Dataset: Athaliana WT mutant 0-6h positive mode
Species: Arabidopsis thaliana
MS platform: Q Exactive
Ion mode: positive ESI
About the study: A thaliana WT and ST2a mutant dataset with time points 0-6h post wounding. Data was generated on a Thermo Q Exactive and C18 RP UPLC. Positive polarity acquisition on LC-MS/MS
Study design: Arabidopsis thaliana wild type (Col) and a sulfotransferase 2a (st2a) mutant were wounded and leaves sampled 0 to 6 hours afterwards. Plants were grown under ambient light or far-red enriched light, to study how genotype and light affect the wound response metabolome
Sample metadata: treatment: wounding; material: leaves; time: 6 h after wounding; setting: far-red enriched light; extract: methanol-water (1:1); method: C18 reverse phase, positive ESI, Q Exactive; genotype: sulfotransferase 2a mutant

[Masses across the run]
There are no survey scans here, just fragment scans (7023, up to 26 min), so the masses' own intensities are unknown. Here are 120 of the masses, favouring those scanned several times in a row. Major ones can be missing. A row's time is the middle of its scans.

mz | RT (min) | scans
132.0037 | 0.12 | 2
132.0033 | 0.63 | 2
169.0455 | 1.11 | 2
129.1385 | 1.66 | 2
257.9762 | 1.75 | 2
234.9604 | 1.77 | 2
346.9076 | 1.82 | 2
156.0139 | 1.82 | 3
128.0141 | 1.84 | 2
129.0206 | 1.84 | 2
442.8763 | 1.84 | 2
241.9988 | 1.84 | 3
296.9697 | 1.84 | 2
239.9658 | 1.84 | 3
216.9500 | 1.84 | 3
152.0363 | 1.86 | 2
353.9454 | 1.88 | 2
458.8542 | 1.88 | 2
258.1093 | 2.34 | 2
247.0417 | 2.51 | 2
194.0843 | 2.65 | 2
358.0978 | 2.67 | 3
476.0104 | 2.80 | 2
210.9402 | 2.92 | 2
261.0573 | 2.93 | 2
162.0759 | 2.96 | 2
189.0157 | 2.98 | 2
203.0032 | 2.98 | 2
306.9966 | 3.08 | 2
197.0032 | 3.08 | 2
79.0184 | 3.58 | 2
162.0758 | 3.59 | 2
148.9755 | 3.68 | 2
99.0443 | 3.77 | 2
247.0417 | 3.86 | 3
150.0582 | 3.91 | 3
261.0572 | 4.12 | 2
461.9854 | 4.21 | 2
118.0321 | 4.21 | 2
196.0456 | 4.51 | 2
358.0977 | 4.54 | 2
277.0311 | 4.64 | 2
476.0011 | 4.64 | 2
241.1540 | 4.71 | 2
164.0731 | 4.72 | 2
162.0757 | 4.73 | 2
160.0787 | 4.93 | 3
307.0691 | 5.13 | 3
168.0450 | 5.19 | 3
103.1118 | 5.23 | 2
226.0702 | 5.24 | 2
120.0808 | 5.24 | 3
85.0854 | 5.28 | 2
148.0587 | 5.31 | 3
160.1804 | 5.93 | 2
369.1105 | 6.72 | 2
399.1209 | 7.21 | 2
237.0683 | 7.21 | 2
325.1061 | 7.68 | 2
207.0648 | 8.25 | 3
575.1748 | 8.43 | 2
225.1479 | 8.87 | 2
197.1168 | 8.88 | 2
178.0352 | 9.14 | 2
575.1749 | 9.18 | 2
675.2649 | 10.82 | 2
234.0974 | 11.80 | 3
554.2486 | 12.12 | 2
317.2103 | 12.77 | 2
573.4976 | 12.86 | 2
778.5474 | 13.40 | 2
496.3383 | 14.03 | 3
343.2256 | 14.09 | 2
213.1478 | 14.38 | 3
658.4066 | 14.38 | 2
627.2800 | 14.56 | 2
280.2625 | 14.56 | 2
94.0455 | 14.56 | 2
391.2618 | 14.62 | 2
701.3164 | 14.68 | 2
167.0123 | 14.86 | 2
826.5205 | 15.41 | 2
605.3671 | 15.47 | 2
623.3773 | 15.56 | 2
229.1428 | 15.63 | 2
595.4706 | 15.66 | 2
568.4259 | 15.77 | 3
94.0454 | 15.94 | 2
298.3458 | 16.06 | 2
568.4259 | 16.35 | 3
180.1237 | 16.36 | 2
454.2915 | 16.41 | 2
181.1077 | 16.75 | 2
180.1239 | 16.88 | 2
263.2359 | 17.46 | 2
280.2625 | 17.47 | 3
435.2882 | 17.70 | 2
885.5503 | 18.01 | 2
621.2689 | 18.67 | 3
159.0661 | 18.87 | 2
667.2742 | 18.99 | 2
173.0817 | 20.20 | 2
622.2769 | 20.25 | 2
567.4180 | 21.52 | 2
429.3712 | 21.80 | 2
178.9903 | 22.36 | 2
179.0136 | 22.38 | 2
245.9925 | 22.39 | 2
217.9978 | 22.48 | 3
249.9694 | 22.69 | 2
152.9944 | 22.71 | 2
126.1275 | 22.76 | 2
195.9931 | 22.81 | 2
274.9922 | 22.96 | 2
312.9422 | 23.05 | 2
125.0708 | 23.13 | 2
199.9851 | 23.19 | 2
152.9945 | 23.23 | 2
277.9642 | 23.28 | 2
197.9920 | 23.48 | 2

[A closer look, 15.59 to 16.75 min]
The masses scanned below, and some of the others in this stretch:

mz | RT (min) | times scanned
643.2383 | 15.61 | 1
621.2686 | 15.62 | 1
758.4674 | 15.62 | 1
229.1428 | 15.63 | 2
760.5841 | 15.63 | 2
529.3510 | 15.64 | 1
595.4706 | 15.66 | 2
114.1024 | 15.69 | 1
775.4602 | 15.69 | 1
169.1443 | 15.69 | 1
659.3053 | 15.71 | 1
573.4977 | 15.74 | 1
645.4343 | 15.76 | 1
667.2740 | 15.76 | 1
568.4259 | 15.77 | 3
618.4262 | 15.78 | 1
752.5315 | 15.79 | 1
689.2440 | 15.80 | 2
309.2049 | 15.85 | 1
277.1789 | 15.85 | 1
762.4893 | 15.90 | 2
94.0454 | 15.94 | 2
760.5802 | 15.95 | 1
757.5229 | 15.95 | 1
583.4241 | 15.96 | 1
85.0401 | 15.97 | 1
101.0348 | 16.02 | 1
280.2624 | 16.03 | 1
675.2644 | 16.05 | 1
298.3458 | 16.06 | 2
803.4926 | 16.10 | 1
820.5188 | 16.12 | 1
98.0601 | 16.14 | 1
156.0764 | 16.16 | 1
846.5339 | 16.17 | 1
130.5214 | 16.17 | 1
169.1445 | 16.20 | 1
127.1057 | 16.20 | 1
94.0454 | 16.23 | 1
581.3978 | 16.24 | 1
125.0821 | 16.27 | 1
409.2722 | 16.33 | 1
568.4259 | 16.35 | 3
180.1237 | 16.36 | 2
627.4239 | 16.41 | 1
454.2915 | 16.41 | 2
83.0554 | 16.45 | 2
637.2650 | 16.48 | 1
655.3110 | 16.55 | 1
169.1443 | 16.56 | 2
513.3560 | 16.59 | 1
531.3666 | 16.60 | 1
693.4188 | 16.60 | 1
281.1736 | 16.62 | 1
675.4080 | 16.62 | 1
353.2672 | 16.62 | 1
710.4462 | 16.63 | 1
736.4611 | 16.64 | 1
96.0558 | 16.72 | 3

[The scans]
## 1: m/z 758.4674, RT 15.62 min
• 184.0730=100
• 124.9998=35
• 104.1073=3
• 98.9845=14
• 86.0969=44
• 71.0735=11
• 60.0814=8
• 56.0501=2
By mass alone: 86.0969 C5H12N+, 60.0814 C3H10N+. No confident formula. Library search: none.

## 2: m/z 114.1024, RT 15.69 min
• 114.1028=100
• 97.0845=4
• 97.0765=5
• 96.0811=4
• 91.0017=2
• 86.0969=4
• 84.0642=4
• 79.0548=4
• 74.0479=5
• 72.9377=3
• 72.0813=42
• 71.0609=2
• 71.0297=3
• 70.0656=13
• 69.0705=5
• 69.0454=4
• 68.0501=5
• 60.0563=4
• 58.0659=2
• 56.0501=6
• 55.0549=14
C5H12N3+; most likely C5H11N3 as [M+H]+. No structure assigned.
Fragment ions:
114.1028: C5H12N3+ (precursor)
97.0765: C5H9N2+ (NH3 lost)
72.0813: C4H10N+ (CH2N2 lost)
71.0609: C3H7N2+ (C2H5N lost)
70.0656: C4H8N+ (CH4N2 lost)
69.0454: C3H5N2+ (C2H7N lost)
68.0501: C4H6N+ (CH6N2 lost)
58.0659: C3H8N+ (C2H4N2 lost)
56.0501: C3H6N+ (C2H6N2 lost)
55.0549: C4H7+ (CH5N3 lost)

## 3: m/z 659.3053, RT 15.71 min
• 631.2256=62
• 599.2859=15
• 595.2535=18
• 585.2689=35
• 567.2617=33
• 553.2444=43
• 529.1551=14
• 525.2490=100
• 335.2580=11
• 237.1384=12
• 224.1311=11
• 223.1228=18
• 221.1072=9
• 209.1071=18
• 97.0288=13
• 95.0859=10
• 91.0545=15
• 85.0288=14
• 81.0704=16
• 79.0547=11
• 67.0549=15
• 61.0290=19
Tentative composition C36H43N4O8+.
Fragment ions:
599.2859: C34H39N4O6+ (C2H4O2 lost)
567.2617: C33H35N4O5+ (C3H8O3 lost)
553.2444: C32H33N4O5+ (C4H10O3 lost)
335.2580: C21H35O3+
237.1384: C16H17N2+
224.1311: C15H16N2+•
223.1228: C15H15N2+
221.1072: C15H13N2+
209.1071: C14H13N2+
97.0288: C5H5O2+
95.0859: C7H11+
91.0545: C7H7+
85.0288: C4H5O2+
81.0704: C6H9+
79.0547: C6H7+
67.0549: C5H7+
61.0290: C2H5O2+

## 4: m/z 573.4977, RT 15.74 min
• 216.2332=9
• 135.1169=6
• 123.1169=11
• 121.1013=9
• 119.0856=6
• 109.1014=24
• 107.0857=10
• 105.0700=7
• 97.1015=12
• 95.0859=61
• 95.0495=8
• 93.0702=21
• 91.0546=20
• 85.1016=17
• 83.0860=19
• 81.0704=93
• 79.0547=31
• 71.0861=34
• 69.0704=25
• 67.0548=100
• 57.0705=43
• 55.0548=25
Candidate ion formulas, none certain: C36H65N2O3+ 0.67. Top candidate: [M+H]+ of C36H64N2O3. If C36H65N2O3+: peaks explained: 216.2332 C13H30NO+, 135.1169 C10H15+, 123.1169 C9H15+, 121.1013 C9H13+, 119.0856 C9H11+, 109.1014 C8H13+, 107.0857 C8H11+, 105.0700 C8H9+, 97.1015 C7H13+, 95.0859 C7H11+, 95.0495 C6H7O+, 93.0702 C7H9+, 91.0546 C7H7+, 85.1016 C6H13+, 83.0860 C6H11+, 81.0704 C6H9+, 79.0547 C6H7+, 71.0861 C5H11+, 69.0704 C5H9+, 67.0548 C5H7+, 57.0705 C4H9+, 55.0548 C4H7+. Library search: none.

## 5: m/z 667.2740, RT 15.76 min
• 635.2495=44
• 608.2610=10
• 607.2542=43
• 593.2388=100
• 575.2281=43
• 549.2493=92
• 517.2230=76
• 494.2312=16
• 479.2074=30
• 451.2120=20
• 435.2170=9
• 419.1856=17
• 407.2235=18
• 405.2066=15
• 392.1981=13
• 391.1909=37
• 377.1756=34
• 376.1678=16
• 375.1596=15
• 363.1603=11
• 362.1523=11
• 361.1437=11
C37H39N4O8+; most likely C37H38N4O8 as [M+H]+. No structure assigned.
Fragment ions:
635.2495: C36H35N4O7+ (CH4O lost)
607.2542: C35H35N4O6+ (C2H4O2 lost)
593.2388: C34H33N4O6+ (C3H6O2 lost)
419.1856: C26H27O5+
392.1981: C23H26N3O3+
391.1909: C25H27O4+
375.1596: C24H23O4+
361.1437: C23H21O4+

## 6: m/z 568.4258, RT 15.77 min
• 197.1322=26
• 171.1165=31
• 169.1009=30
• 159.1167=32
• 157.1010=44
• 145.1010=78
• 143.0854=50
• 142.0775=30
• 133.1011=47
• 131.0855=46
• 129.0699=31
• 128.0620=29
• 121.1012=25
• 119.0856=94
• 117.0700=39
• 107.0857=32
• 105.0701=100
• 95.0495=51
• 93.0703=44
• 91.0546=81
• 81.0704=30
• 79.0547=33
By mass alone: 171.1165 C13H15+, 169.1009 C13H13+, 159.1167 C12H15+, 157.1010 C12H13+, 145.1010 C11H13+, 143.0854 C11H11+, 133.1011 C10H13+, 131.0855 C10H11+, 129.0699 C10H9+, 121.1012 C9H13+, 119.0856 C9H11+, 117.0700 C9H9+, 107.0857 C8H11+, 105.0701 C8H9+, 95.0495 C6H7O+, 93.0703 C7H9+, 91.0546 C7H7+, 81.0704 C6H9+, 79.0547 C6H7+. Commonly read as 91.0546 (benzyl or tropylium), though other structures fit. Candidate ion formulas, none certain: C36H59NO2P+ 0.13. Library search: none.

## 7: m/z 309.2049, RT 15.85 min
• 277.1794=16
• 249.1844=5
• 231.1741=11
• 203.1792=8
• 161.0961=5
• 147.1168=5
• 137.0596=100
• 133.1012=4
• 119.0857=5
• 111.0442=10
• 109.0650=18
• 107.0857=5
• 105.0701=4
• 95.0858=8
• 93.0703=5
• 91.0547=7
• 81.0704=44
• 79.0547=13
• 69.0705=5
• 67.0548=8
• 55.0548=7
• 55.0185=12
C18H29O4+; most likely C18H28O4 as [M+H]+. No structure assigned.
Fragment ions:
277.1794: C17H25O3+ (CH4O lost)
249.1844: C16H25O2+ (C2H4O2 lost)
231.1741: C16H23O+ (C2H6O3 lost)
203.1792: C15H23+ (C3H6O4 lost)
161.0961: C11H13O+ (C7H16O3 lost)
147.1168: C11H15+ (C7H14O4 lost)
137.0596: C8H9O2+ (C10H20O2 lost)
133.1012: C10H13+ (C8H16O4 lost)
119.0857: C9H11+ (C9H18O4 lost)
111.0442: C6H7O2+ (C12H22O2 lost)
109.0650: C7H9O+
107.0857: C8H11+
105.0701: C8H9+
95.0858: C7H11+
93.0703: C7H9+
91.0547: C7H7+
81.0704: C6H9+
79.0547: C6H7+
69.0705: C5H9+
67.0548: C5H7+
55.0548: C4H7+
55.0185: C3H3O+

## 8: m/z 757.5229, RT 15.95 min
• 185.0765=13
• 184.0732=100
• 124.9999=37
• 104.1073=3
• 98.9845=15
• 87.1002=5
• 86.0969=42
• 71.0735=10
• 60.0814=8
By mass alone: 86.0969 C5H12N+, 60.0814 C3H10N+. No confident formula. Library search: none.

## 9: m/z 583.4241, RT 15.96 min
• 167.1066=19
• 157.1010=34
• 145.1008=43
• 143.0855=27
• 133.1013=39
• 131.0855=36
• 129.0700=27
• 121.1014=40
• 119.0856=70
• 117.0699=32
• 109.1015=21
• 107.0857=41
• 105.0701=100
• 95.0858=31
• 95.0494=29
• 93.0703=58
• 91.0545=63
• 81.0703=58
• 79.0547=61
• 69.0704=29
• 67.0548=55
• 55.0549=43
By mass alone: 157.1010 C12H13+, 145.1008 C11H13+, 143.0855 C11H11+, 133.1013 C10H13+, 131.0855 C10H11+, 129.0700 C10H9+, 121.1014 C9H13+, 119.0856 C9H11+, 117.0699 C9H9+, 109.1015 C8H13+, 107.0857 C8H11+, 105.0701 C8H9+, 95.0858 C7H11+, 95.0494 C6H7O+, 93.0703 C7H9+, 91.0545 C7H7+, 81.0703 C6H9+, 79.0547 C6H7+, 69.0704 C5H9+, 67.0548 C5H7+, 55.0549 C4H7+. Commonly read as 91.0545 (benzyl or tropylium), though other structures fit. Candidate ion formulas, none certain: C39H55N2O2+ 0.15. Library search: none.

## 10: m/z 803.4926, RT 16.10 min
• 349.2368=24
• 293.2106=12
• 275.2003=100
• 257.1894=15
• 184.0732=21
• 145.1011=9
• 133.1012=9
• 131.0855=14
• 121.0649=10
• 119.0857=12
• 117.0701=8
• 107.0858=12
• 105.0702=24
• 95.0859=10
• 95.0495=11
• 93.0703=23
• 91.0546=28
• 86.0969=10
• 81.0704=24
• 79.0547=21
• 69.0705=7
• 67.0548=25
By mass alone: 145.1011 C11H13+, 133.1012 C10H13+, 131.0855 C10H11+, 121.0649 C8H9O+, 119.0857 C9H11+, 117.0701 C9H9+, 107.0858 C8H11+, 105.0702 C8H9+, 95.0859 C7H11+, 95.0495 C6H7O+, 93.0703 C7H9+, 91.0546 C7H7+, 86.0969 C5H12N+, 81.0704 C6H9+, 79.0547 C6H7+, 69.0705 C5H9+, 67.0548 C5H7+. Commonly read as 91.0546 (benzyl or tropylium), though other structures fit. No confident formula. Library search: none.

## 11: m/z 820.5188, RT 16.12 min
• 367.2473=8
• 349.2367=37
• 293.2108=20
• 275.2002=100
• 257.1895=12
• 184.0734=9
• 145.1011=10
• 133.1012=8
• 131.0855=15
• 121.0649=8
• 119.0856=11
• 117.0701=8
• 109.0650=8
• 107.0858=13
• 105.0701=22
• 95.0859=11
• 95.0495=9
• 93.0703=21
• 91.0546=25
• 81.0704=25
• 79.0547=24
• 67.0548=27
[M+NH4]+ of C45H70O12; a weak lead is arabidopside B, CCC=CCC1C(=O)C=CC1CCCCCCCC(=O)OCC(COC1OC(CO)C(O)C(O)C1O)OC(=O)CCCCCCCC1C=CC(=O)C1CC=CCC or something close to it.
Candidates for C45H70O12 [M+NH4]+, with the chance of each:
arabidopside B, CCC=CCC1C(=O)C=CC1CCCCCCCC(=O)OCC(COC1OC(CO)C(O)C(O)C1O)OC(=O)CCCCCCCC1C=CC(=O)C1CC=CCC 0.41
not listed 0.59
Fragment ions:
367.2473: C21H35O5+
349.2367: C21H33O4+
293.2108: C18H29O3+
275.2002: C18H27O2+
257.1895: C18H25O+
145.1011: C11H13+
133.1012: C10H13+
131.0855: C10H11+
121.0649: C8H9O+
119.0856: C9H11+
117.0701: C9H9+
109.0650: C7H9O+
107.0858: C8H11+
105.0701: C8H9+
95.0859: C7H11+
95.0495: C6H7O+
93.0703: C7H9+
91.0546: C7H7+
81.0704: C6H9+
79.0547: C6H7+
67.0548: C5H7+

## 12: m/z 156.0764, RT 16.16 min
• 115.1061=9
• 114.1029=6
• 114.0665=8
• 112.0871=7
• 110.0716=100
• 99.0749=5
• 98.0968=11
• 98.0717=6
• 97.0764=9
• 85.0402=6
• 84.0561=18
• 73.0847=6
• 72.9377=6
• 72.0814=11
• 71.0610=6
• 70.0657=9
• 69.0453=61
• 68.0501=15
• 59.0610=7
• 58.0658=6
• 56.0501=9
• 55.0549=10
C6H10N3O2+; most likely C6H9N3O2 as [M+H]+. No structure assigned.
Candidates for C6H9N3O2 [M+H]+, with the chance of each:
histidine, NC(Cc1c[nH]cn1)C(=O)O 0.13
3-(1-Pyrazolyl)-alanine, NC(Cn1cccn1)C(=O)O 0.07
2-(pyrazol-1-ylamino)propanoic acid, CC(Nn1cccn1)C(=O)O 0.07
not listed 0.73
Fragment ions:
114.0665: C4H8N3O+ (C2H2O lost)
112.0871: C5H10N3+ (CO2 lost)
110.0716: C5H8N3+ (CH2O2 lost)
98.0717: C4H8N3+ (C2H2O2 lost)
97.0764: C5H9N2+ (CHNO2 lost)
85.0402: C3H5N2O+ (C3H5NO lost)
84.0561: C3H6N3+ (C3H4O2 lost)
72.0814: C4H10N+ (C2N2O2 lost)
71.0610: C3H7N2+ (C3H3NO2 lost)
70.0657: C4H8N+ (C2H2N2O2 lost)
69.0453: C3H5N2+ (C3H5NO2 lost)
68.0501: C4H6N+ (C2H4N2O2 lost)
59.0610: C2H7N2+ (C4H3NO2 lost)
58.0658: C3H8N+ (C3H2N2O2 lost)
56.0501: C3H6N+ (C3H4N2O2 lost)
55.0549: C4H7+ (C2H3N3O2 lost)

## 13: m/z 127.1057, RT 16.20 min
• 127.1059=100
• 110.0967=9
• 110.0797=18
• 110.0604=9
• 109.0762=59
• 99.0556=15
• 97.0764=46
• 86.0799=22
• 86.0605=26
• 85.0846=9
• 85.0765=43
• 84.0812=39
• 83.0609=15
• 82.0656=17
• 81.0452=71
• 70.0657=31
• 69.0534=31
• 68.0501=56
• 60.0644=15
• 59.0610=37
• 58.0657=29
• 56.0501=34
Tentative composition C6H12N3+. What was isolated is the M+1 isotope of that ion.

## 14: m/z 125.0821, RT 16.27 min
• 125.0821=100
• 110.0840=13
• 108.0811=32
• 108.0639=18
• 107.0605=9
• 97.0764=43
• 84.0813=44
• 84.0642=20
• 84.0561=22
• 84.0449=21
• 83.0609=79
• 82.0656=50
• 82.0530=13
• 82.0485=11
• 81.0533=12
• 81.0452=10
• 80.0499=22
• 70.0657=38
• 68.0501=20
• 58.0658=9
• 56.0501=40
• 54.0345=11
By mass alone: 108.0811 C7H10N+, 97.0764 C5H9N2+, 84.0813 C5H10N+, 84.0449 C4H6NO+, 83.0609 C4H7N2+, 82.0656 C5H8N+, 81.0452 C4H5N2+, 80.0499 C5H6N+, 70.0657 C4H8N+, 68.0501 C4H6N+, 58.0658 C3H8N+, 56.0501 C3H6N+, 54.0345 C3H4N+. Commonly read as 84.0813 (lysine or pipecolate immonium), 84.0449 (glutamate or glutamine fragment), 70.0657 (proline immonium), though other structures fit. No confident formula. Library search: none.

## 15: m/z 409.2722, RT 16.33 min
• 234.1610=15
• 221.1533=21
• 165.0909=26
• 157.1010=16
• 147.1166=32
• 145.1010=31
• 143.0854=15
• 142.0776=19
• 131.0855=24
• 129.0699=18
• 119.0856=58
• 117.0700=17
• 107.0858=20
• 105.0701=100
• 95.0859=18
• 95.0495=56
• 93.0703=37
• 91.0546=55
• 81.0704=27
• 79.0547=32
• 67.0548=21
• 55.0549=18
C27H37O3+; most likely C27H36O3 as [M+H]+. No structure assigned.
Candidates for C27H36O3 [M+H]+, with the chance of each:
Apo-10'-violaxanthal, CC(C=CC=O)=CC=CC=C(C)C=CC=C(C)C=CC12OC1(C)CC(O)CC2(C)C 0.22
CC(C=CC=O)=CC=CC=C(C)C=CC=C(C)C1C=C2C(C)(C)CC(O)CC2(C)O1 (in silico) 0.05
CC(=O)CCCC(C)(C)C(=O)C=CC(C)=CC=CC(C)=CC=CC=C(C)C=CC=O 0.03
not listed 0.70
Fragment ions:
234.1610: C15H22O2+•
221.1533: C14H21O2+ (C13H16O lost)
165.0909: C10H13O2+
157.1010: C12H13+
147.1166: C11H15+
145.1010: C11H13+
143.0854: C11H11+
142.0776: C11H10+•
131.0855: C10H11+
129.0699: C10H9+
119.0856: C9H11+
117.0700: C9H9+
107.0858: C8H11+
105.0701: C8H9+
95.0859: C7H11+
95.0495: C6H7O+
93.0703: C7H9+
91.0546: C7H7+
81.0704: C6H9+
79.0547: C6H7+
67.0548: C5H7+
55.0549: C4H7+

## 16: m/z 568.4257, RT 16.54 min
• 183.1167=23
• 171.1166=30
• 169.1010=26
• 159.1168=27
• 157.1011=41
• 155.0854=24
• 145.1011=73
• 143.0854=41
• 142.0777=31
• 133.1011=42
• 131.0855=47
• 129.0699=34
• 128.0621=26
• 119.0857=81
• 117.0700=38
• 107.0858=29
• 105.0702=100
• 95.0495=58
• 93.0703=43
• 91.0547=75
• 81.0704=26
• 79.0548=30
By mass alone: 171.1166 C13H15+, 169.1010 C13H13+, 159.1168 C12H15+, 157.1011 C12H13+, 155.0854 C12H11+, 145.1011 C11H13+, 143.0854 C11H11+, 133.1011 C10H13+, 131.0855 C10H11+, 129.0699 C10H9+, 119.0857 C9H11+, 117.0700 C9H9+, 107.0858 C8H11+, 105.0702 C8H9+, 95.0495 C6H7O+, 93.0703 C7H9+, 91.0547 C7H7+, 81.0704 C6H9+, 79.0548 C6H7+. Commonly read as 91.0547 (benzyl or tropylium), though other structures fit. Candidate ion formulas, none certain: C36H59NO2P+ 0.11. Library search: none.

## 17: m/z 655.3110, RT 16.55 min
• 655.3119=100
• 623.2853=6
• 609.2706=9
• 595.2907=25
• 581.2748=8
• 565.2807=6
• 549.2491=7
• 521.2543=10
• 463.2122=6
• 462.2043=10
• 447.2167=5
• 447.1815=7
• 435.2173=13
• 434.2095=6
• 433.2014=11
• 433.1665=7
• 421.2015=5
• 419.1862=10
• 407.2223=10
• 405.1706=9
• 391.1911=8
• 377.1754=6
C37H43N4O7+; most likely C37H42N4O7 as [M+H]+. No structure assigned. Likely class: Tetrapyrroles and derivatives.
Fragment ions:
655.3119: C37H43N4O7+ (precursor)
623.2853: C36H39N4O6+ (CH4O lost)
609.2706: C35H37N4O6+ (C2H6O lost)
595.2907: C35H39N4O5+ (C2H4O2 lost)
581.2748: C34H37N4O5+ (C3H6O2 lost)
565.2807: C34H37N4O4+ (C3H6O3 lost)
549.2491: C33H33N4O4+ (C4H10O3 lost)
462.2043: C26H28N3O5+ (C11H15NO2 lost)
447.2167: C28H31O5+
434.2095: C25H28N3O4+

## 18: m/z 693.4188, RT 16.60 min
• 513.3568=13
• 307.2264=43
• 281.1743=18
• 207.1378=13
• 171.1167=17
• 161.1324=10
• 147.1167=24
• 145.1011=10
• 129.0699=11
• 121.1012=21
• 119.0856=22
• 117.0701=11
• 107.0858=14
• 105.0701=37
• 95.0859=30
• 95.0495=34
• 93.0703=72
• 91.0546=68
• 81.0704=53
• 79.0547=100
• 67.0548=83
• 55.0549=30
Tentative composition C38H61O11+.
Fragment ions:
513.3568: C32H49O5+ (C6H12O6 lost)
307.2264: C19H31O3+
281.1743: C16H25O4+
207.1378: C13H19O2+
171.1167: C13H15+
161.1324: C12H17+
147.1167: C11H15+
145.1011: C11H13+
129.0699: C10H9+
121.1012: C9H13+
119.0856: C9H11+
117.0701: C9H9+
107.0858: C8H11+
105.0701: C8H9+
95.0859: C7H11+
95.0495: C6H7O+
93.0703: C7H9+
91.0546: C7H7+
81.0704: C6H9+
79.0547: C6H7+
67.0548: C5H7+
55.0549: C4H7+

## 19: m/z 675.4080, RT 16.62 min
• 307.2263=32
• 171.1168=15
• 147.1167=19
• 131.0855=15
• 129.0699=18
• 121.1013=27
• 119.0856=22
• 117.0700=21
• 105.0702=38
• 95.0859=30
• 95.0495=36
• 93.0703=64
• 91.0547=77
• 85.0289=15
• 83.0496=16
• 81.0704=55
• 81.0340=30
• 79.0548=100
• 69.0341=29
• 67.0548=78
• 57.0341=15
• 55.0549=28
Candidate ion formulas, none certain: C38H59O10+ 0.67. Top candidate: [M+H]+ of C38H58O10. If C38H59O10+: peaks explained: 307.2263 C19H31O3+, 171.1168 C13H15+, 147.1167 C11H15+, 131.0855 C10H11+, 129.0699 C10H9+, 121.1013 C9H13+, 119.0856 C9H11+, 117.0700 C9H9+, 105.0702 C8H9+, 95.0859 C7H11+, 95.0495 C6H7O+, 93.0703 C7H9+, 91.0547 C7H7+, 85.0289 C4H5O2+, 83.0496 C5H7O+, 81.0704 C6H9+, 81.0340 C5H5O+, 79.0548 C6H7+, 69.0341 C4H5O+, 67.0548 C5H7+, 57.0341 C3H5O+, 55.0549 C4H7+. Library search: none.

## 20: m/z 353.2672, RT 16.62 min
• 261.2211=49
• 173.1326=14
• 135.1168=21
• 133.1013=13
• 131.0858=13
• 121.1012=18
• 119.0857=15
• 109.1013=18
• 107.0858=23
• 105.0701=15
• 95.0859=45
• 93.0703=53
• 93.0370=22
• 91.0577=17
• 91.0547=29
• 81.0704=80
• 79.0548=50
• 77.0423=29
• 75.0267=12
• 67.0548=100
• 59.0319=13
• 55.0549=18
Probably MG 18:3, C21H36O4, as [M+H]+.
Fragment ions:
261.2211: C18H29O+ (C3H8O3 lost)
173.1326: C13H17+
135.1168: C10H15+
133.1013: C10H13+
131.0858: C10H11+
121.1012: C9H13+
119.0857: C9H11+
109.1013: C8H13+
107.0858: C8H11+
105.0701: C8H9+
95.0859: C7H11+
93.0703: C7H9+
91.0547: C7H7+
81.0704: C6H9+
79.0548: C6H7+
67.0548: C5H7+
55.0549: C4H7+

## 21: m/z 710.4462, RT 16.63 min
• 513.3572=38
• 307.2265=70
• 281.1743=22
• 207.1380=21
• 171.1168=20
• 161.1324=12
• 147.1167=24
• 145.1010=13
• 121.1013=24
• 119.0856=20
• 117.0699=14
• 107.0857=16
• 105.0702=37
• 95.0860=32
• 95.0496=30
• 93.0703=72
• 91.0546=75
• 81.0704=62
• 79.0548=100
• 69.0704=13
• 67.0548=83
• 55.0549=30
C38H64NO11+; most likely C38H60O11 as [M+NH4]+. No structure assigned.
Fragment ions:
513.3572: C32H49O5+ (C6H15NO6 lost)
307.2265: C19H31O3+
281.1743: C16H25O4+
207.1380: C13H19O2+
171.1168: C13H15+
161.1324: C12H17+
147.1167: C11H15+
145.1010: C11H13+
121.1013: C9H13+
119.0856: C9H11+
117.0699: C9H9+
107.0857: C8H11+
105.0702: C8H9+
95.0860: C7H11+
95.0496: C6H7O+
93.0703: C7H9+
91.0546: C7H7+
81.0704: C6H9+
79.0548: C6H7+
69.0704: C5H9+
67.0548: C5H7+
55.0549: C4H7+

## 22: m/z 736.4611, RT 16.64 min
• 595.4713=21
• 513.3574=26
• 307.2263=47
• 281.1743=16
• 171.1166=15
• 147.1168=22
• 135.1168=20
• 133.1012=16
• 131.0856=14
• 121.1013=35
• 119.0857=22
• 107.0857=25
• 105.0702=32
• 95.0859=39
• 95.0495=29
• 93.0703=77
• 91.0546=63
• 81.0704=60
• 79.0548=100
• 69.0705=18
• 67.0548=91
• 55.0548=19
Candidate ion formulas, none certain: C40H66NO11+ 0.63. If C40H66NO11+: fragments: 595.4713 C39H63O4+, 513.3574 C32H49O5+, 307.2263 C19H31O3+, 281.1743 C16H25O4+, 171.1166 C13H15+, 147.1168 C11H15+, 135.1168 C10H15+, 133.1012 C10H13+, 131.0856 C10H11+, 121.1013 C9H13+, 119.0857 C9H11+, 107.0857 C8H11+, 105.0702 C8H9+, 95.0859 C7H11+, 95.0495 C6H7O+, 93.0703 C7H9+, 91.0546 C7H7+, 81.0704 C6H9+, 79.0548 C6H7+, 69.0705 C5H9+, 67.0548 C5H7+, 55.0548 C4H7+. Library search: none.

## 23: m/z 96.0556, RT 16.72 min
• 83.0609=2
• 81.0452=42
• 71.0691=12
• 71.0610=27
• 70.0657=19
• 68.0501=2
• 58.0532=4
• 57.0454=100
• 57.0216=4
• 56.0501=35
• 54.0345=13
Tentative composition C4H6N3+.
Fragment ions:
57.0454: C2H5N2+ (C2HN lost)
56.0501: C3H6N+ (CN2 lost)
54.0345: C3H4N+ (CH2N2 lost)

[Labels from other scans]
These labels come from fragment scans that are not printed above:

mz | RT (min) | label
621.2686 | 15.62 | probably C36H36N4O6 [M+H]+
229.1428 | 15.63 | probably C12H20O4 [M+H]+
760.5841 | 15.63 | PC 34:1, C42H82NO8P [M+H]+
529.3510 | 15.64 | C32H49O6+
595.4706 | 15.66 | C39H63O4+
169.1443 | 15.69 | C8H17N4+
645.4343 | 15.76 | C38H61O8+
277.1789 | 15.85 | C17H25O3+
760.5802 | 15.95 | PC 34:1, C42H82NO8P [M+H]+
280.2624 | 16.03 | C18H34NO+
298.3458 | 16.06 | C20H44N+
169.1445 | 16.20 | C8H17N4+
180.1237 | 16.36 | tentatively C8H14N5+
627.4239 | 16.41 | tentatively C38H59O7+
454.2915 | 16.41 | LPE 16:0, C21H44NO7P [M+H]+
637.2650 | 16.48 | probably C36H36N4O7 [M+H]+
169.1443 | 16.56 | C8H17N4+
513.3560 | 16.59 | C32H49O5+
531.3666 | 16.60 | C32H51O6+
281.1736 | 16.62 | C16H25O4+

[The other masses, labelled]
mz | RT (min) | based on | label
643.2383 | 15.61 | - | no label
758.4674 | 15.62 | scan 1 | no label
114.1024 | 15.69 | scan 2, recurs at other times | probably C5H11N3 [M+H]+ (perhaps background, or a peak's tail)
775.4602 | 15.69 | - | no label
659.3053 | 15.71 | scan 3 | tentatively C36H43N4O8+
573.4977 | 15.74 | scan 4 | no label
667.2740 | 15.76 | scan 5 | probably C37H38N4O8 [M+H]+
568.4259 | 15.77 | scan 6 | no label
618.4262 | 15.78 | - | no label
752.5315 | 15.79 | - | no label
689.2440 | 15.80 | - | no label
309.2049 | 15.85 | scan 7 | probably C18H28O4 [M+H]+
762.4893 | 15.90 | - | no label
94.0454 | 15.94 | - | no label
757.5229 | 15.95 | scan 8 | no label
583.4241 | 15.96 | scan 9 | no label
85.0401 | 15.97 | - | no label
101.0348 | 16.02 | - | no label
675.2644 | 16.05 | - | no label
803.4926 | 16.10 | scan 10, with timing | probably [M+H]+ of the molecule that gives 820.5188 (tentatively arabidopside B or an isomer)
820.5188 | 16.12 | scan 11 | tentatively arabidopside B or an isomer, C45H70O12 [M+NH4]+
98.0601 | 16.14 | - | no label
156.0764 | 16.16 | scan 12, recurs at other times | probably C6H9N3O2 [M+H]+ (perhaps background, or a peak's tail)
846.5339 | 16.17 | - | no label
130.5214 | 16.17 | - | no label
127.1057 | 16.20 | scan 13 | perhaps an isotope peak of C6H12N3+
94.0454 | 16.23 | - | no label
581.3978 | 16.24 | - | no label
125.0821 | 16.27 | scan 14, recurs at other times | no label (perhaps background, or a peak's tail)
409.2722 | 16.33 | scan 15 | probably C27H36O3 [M+H]+
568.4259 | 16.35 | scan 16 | no label
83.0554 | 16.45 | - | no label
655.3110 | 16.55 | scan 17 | probably C37H42N4O7 [M+H]+
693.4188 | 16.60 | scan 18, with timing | probably [M+H]+ of the molecule that gives 710.4462 (C38H60O11)
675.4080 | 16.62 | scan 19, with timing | probably [M+H-H2O]+ of the molecule that gives 710.4462 (C38H60O11)
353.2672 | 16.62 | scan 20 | likely MG 18:3, C21H36O4 [M+H]+
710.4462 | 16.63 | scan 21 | probably C38H60O11 [M+NH4]+
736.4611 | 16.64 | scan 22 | no label
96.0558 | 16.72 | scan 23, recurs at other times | tentatively C4H6N3+ (perhaps background, or a peak's tail)

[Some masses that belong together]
- At 16.12 min, 2 masses probably come from one molecule, tentatively arabidopside B or an isomer (C45H70O12): 820.5188 [M+NH4]+ and 803.4926 [M+H]+.
- At 16.63 min, 3 masses probably come from one molecule, C38H60O11: 710.4462 [M+NH4]+, 693.4188 [M+H]+ and 675.4080 [M+H-H2O]+.